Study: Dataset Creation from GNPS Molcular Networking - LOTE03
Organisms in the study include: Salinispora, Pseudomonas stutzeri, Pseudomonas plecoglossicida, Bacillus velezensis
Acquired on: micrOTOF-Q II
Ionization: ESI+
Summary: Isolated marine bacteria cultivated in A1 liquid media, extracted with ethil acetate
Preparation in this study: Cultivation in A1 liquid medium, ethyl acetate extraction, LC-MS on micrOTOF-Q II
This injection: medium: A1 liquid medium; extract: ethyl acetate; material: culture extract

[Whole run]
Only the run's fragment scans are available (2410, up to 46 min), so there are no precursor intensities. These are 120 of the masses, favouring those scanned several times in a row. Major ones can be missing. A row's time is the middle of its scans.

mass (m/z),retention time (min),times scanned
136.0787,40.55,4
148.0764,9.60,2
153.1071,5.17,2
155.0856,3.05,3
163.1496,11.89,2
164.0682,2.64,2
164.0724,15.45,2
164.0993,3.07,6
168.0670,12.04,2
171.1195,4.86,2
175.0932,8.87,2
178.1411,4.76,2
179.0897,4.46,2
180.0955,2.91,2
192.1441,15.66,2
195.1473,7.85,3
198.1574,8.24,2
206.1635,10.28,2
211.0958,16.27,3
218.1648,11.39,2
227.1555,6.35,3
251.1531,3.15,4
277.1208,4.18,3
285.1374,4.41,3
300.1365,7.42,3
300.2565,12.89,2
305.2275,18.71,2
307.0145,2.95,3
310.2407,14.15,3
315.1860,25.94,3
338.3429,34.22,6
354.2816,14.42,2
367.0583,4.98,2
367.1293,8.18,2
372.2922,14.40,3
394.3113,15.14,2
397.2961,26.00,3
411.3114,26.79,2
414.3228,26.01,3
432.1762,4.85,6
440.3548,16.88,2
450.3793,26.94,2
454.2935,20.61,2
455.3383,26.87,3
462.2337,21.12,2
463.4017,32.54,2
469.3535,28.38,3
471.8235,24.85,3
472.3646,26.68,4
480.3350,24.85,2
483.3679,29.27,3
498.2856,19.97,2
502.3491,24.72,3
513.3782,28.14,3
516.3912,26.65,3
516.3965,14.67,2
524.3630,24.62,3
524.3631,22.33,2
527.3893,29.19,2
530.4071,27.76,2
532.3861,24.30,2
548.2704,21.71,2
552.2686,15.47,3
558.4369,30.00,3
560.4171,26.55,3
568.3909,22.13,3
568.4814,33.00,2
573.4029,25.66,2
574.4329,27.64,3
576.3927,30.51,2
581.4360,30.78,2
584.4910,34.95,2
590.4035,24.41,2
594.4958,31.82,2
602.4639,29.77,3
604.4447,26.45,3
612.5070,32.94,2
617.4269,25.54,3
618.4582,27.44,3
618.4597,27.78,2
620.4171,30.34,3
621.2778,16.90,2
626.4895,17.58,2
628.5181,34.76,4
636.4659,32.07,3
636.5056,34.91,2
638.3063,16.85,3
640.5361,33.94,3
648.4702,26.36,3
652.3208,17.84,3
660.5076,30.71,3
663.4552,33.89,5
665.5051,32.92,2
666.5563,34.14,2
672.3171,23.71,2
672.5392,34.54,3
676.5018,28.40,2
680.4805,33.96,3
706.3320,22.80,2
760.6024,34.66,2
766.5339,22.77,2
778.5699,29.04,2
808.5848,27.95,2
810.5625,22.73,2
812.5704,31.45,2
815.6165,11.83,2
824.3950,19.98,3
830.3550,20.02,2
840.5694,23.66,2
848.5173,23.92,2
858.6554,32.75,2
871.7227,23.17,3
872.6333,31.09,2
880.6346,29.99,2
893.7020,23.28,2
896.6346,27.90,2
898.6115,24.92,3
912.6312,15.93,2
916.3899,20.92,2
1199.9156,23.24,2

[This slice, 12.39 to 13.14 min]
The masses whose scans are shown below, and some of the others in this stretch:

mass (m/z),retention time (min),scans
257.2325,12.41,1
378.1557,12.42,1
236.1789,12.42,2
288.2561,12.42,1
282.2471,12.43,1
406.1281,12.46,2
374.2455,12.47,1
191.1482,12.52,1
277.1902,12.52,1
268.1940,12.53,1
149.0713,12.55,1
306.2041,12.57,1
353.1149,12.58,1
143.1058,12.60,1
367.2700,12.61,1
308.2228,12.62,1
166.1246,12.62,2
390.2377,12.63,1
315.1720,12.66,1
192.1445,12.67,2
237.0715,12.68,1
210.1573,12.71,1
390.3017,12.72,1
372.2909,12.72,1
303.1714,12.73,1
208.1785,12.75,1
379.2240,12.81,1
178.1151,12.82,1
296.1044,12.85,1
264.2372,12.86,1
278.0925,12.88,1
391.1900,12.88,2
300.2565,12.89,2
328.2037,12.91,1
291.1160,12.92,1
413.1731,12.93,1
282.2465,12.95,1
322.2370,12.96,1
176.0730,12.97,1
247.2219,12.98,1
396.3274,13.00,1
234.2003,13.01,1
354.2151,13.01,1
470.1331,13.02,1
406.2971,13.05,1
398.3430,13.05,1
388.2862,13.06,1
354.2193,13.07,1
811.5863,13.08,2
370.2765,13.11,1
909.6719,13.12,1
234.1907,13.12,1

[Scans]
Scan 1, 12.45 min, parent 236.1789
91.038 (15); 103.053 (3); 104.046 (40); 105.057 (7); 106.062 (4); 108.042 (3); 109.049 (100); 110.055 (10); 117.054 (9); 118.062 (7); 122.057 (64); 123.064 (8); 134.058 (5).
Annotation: No formula scored well. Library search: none.

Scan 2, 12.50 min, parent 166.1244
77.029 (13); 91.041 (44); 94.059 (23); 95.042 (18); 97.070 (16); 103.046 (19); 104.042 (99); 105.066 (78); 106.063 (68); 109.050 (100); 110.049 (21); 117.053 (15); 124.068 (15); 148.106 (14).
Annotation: Tentative composition C10H16NO+. A better scan would help confirm this. Some main peaks are unassigned, so the spectrum may be mixed.

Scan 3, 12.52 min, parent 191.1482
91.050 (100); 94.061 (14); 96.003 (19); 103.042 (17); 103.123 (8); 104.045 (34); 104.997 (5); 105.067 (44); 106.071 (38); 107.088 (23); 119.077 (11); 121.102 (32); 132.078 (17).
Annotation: Low-mass fragments fit 103.123 C5H15N2+. No formula scored well. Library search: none.

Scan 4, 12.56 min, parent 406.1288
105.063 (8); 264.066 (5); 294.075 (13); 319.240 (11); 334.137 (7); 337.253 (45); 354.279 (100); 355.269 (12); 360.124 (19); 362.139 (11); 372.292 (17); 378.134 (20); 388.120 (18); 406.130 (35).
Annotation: Neutral losses: H2O to 388.120, CO to 378.134, CO2 to 362.139, CH2O2 to 360.124. No formula scored well. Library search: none.

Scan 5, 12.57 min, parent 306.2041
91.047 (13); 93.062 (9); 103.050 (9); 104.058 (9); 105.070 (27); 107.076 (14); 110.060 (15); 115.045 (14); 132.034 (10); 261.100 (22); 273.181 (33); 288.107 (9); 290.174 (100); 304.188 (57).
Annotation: Tentative formulas, best first: C13H28N3O5+, score 0.11. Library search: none.

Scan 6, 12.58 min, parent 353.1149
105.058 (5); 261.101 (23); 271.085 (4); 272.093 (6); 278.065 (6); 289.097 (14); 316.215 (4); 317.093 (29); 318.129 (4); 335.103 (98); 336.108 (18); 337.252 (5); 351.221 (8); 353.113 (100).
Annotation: Tentative composition C19H17N2O5+.
Peak assignments: 261.101 C17H13N2O+ (loss of C2H4O4) | 271.085 C18H11N2O+ | 272.093 C15H14NO4+ (loss of C4H3NO) | 289.097 C18H13N2O2+ (loss of CH2O2 + H2O) | 317.093 C19H13N2O3+ (loss of 2 H2O) | 335.103 C19H15N2O4+ (loss of H2O) | 353.113 precursor

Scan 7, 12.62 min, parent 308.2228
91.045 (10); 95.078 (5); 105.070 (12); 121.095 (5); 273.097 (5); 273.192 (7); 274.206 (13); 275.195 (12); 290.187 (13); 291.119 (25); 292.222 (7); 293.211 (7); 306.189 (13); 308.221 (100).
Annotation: Low-mass fragments fit 105.070 C8H9+. No formula scored well. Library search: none.

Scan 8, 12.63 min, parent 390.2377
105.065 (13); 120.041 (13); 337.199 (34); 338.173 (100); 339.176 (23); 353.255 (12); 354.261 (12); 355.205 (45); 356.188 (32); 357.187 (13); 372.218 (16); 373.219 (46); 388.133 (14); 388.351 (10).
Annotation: Neutral losses: HCl to 354.261. Low-mass fragments fit 105.065 C3H9N2O2+. No formula scored well. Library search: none.

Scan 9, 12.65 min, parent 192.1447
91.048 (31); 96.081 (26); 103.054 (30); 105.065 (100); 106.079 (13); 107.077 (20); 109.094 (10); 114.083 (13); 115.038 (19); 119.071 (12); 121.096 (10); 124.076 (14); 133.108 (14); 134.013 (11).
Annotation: Low-mass fragments fit 121.096 C4H13N2O2+, 105.065 C3H9N2O2+. No formula scored well. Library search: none.

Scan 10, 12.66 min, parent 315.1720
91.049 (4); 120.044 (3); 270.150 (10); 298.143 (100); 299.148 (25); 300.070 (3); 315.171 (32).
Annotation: C18H23N2O3+; most likely C18H22N2O3 as [M+H]+. No structure assigned.
Peak assignments: 270.150 C17H20NO2+ (loss of CH3NO) | 298.143 C18H20NO3+ (loss of NH3) | 315.171 precursor

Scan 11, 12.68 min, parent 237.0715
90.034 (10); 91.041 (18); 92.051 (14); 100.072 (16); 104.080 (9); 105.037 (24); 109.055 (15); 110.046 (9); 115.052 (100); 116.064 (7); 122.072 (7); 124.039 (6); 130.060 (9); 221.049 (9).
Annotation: Tentative formulas, best first: C11H13N2O2S+, score 0.11. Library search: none.

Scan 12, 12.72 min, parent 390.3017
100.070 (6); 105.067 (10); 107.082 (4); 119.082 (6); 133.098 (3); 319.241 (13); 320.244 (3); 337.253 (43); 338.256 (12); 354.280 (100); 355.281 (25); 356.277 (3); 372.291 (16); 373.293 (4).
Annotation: The ion is C24H40NO3+.
Peak assignments: 319.241 C24H31+ | 337.253 C24H33O+ (loss of 2 H2O + NH3) | 354.280 C24H36NO+ (loss of 2 H2O) | 372.291 C24H38NO2+ (loss of H2O)
Possible structures (probability): CC(CCC(N)=O)C1CCC2C3C(O)CC4CC(O)CCC4(C)C3CC(O)C12C as [M+H-H2O]+ (23%) | CC(CCC(N)=O)C1CCC2C3C(=O)CC4CC(O)CCC4(C)C3CCC12C as [M+H]+ (13%) | CC(CCC(N)=O)C1CCC2C3C=CC4CC(O)CCC4(C)C3CC(O)C12C as [M+H]+ (in silico) (4%) | none of these (60%)

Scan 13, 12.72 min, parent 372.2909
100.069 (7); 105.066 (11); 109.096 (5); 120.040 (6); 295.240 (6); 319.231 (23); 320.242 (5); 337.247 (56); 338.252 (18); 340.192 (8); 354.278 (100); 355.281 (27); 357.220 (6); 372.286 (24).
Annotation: Tentative composition C24H38NO2+. A better scan would help confirm this.

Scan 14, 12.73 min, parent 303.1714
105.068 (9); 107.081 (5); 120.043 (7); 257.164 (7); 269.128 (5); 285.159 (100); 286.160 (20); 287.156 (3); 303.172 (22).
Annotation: C17H23N2O3+; most likely C17H22N2O3 as [M+H]+. No structure assigned.
Peak assignments: 105.068 C8H9+ | 107.081 C3H11N2O2+ | 120.043 C7H6NO+ | 257.164 C16H21N2O+ (loss of CH2O2) | 269.128 C16H17N2O2+ | 285.159 C17H21N2O2+ (loss of H2O) | 303.172 precursor

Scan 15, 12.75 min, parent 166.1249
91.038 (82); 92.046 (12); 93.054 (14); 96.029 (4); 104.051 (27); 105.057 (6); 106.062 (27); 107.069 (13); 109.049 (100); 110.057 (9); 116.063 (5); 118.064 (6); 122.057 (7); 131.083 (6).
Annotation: No formula scored well. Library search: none.

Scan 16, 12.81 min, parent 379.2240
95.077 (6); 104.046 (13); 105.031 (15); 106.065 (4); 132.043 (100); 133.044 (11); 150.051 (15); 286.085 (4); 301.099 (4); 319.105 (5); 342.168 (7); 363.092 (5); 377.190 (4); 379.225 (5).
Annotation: Tentative formulas, best first: C20H31N2O5+, score 0.09. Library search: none.

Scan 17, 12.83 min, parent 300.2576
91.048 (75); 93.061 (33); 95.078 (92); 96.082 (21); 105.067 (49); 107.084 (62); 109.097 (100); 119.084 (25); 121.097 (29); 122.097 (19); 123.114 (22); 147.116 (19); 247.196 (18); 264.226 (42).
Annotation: Tentative composition C17H34NO3+. Some main peaks are unassigned, so the spectrum may be mixed.

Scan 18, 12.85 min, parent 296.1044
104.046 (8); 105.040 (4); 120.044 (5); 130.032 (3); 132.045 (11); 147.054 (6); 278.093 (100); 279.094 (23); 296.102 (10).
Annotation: C16H14N3O3+; most likely C16H13N3O3 as [M+H]+. No structure assigned.
Peak assignments: 120.044 C7H6NO+ | 132.045 C8H6NO+ | 147.054 C8H7N2O+ | 278.093 C16H12N3O2+ (loss of H2O) | 296.102 precursor

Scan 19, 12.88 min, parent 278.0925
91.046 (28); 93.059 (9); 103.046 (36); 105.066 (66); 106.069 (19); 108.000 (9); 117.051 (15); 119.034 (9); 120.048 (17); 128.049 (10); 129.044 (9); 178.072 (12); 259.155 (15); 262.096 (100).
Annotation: Tentative composition C16H12N3O2+. This ion alone may not settle the call.

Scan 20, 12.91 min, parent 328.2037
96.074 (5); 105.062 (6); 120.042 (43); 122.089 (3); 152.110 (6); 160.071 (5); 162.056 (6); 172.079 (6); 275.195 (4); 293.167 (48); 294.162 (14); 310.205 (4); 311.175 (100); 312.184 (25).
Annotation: The ion is C19H26N3O2+.
Peak assignments: 162.056 C9H8NO2+ | 293.167 C19H21N2O+ (loss of H2O + NH3) | 294.162 C18H20N3O+ | 311.175 C19H23N2O2+ (loss of NH3)

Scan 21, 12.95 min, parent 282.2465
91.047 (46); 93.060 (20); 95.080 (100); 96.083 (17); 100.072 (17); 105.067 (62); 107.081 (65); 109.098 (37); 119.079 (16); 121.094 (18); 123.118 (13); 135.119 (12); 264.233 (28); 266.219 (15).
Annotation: Neutral losses: H2O to 264.233. Low-mass fragments fit 135.119 C10H15+, 123.118 C9H15+. No formula scored well. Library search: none.

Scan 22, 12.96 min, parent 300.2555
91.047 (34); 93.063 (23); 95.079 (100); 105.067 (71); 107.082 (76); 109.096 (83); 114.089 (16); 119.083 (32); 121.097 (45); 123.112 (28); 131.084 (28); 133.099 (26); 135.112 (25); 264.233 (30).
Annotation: Tentative composition C17H34NO3+. Some main peaks are unassigned, so the spectrum may be mixed.

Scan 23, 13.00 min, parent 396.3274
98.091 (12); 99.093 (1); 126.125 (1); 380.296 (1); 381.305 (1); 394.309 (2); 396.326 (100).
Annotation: The ion is C27H42NO+.

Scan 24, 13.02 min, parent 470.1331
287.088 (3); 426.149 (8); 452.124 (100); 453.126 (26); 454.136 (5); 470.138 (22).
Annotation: Neutral losses: H2O to 452.124. No formula scored well. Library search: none.

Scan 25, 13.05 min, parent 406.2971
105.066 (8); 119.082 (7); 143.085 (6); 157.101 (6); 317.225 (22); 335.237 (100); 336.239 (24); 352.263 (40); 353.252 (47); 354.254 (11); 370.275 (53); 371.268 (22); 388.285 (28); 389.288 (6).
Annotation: Tentative composition C24H40NO4+.
Peak assignments: 143.085 C11H11+ | 157.101 C12H13+ | 317.225 C24H29+ | 335.237 C24H31O+ | 352.263 C24H34NO+ (loss of 3 H2O) | 353.252 C24H33O2+ (loss of 2 H2O + NH3) | 370.275 C24H36NO2+ (loss of 2 H2O) | 388.285 C24H38NO3+ (loss of H2O)
Possible structures for C24H39NO4 [M+H]+ (probability): CC(CCC(N)=O)C1CCC2C3C(=O)CC4CC(O)CCC4(C)C3CC(O)C12C (in silico) (18%) | none of these (82%)

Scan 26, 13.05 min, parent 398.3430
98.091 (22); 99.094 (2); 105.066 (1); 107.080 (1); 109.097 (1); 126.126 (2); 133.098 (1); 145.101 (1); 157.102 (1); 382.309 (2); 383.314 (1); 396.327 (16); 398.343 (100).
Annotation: The ion is C27H44NO+.

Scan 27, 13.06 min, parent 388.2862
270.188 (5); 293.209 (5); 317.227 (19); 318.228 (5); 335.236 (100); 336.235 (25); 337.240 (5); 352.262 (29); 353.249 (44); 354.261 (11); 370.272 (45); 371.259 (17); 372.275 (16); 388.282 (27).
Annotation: The ion is C24H38NO3+. Likely class: Steroids and steroid derivatives.
Peak assignments: 270.188 C18H24NO+ | 293.209 C18H29O3+ (loss of C6H9N) | 317.227 C24H29+ | 335.236 C24H31O+ (loss of 2 H2O + NH3) | 336.235 C23H30NO+ | 352.262 C24H34NO+ (loss of 2 H2O) | 353.249 C24H33O2+ (loss of H2O + NH3) | 370.272 C24H36NO2+ (loss of H2O) | 371.259 C24H35O3+ (loss of NH3) | 388.282 precursor

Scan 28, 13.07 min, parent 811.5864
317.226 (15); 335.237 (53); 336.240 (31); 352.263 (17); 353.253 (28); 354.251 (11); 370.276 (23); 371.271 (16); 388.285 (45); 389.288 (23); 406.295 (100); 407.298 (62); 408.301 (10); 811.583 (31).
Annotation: Tentative composition C48H79N2O8+.
Peak assignments: 336.240 C16H34NO6+ | 352.263 C24H34NO+ | 353.253 C17H37O7+ | 354.251 C16H36NO7+ | 370.276 C24H36NO2+ | 388.285 C24H38NO3+ | 406.295 C24H40NO4+ | 811.583 precursor

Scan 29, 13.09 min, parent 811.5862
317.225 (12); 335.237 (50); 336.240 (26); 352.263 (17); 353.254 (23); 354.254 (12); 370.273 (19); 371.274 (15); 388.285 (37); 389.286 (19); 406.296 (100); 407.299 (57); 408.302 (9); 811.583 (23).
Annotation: Tentative composition C48H79N2O8+.
Peak assignments: 336.240 C16H34NO6+ | 352.263 C24H34NO+ | 353.254 C17H37O7+ | 370.273 C24H36NO2+ | 388.285 C24H38NO3+ | 406.296 C24H40NO4+ | 811.583 precursor

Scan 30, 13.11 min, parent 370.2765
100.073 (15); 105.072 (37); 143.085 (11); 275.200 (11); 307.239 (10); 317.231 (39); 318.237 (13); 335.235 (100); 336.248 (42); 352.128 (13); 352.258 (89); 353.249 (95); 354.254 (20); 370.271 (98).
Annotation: Tentative composition C24H36NO2+.
Peak assignments: 105.072 C8H9+ | 143.085 C11H11+ | 275.200 C18H27O2+ (loss of C6H9N) | 307.239 C23H31+ (loss of CH5NO2) | 335.235 C24H31O+ (loss of H2O + NH3) | 353.249 C24H33O2+ (loss of NH3) | 370.271 precursor

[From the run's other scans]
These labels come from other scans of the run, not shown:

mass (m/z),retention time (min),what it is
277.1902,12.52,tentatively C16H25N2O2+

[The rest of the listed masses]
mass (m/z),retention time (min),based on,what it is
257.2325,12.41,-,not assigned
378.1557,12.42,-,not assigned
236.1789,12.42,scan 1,not assigned
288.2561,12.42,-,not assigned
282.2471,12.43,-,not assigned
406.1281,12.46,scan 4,not assigned
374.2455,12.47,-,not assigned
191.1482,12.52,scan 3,not assigned
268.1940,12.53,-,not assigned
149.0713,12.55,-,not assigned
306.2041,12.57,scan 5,not assigned
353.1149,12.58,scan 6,tentatively C19H17N2O5+
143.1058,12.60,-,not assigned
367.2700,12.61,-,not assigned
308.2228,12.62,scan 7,not assigned
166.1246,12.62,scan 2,tentatively C10H16NO+ (the spectrum may be mixed)
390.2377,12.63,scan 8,not assigned
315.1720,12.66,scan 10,probably C18H22N2O3 [M+H]+
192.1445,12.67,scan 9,not assigned
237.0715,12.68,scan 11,not assigned
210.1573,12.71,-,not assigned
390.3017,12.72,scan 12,C24H40NO3+
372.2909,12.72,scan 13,tentatively C24H38NO2+
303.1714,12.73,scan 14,probably C17H22N2O3 [M+H]+
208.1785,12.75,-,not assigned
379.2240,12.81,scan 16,not assigned
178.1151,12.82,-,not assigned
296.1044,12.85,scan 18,probably C16H13N3O3 [M+H]+
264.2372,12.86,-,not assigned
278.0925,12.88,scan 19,tentatively C16H12N3O2+
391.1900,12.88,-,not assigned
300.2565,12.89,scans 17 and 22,tentatively C17H34NO3+ (the spectrum may be mixed)
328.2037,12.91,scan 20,C19H26N3O2+
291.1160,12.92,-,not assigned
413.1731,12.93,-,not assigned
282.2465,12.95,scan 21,not assigned
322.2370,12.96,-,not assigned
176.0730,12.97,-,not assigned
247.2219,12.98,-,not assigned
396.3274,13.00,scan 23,probably C27H42NO+
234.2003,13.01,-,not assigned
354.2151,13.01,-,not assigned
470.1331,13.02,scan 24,not assigned
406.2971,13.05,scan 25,tentatively C24H40NO4+
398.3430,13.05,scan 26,probably C27H44NO+
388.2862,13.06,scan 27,C24H38NO3+
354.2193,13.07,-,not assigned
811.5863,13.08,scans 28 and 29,tentatively C48H79N2O8+
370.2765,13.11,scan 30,tentatively C24H36NO2+
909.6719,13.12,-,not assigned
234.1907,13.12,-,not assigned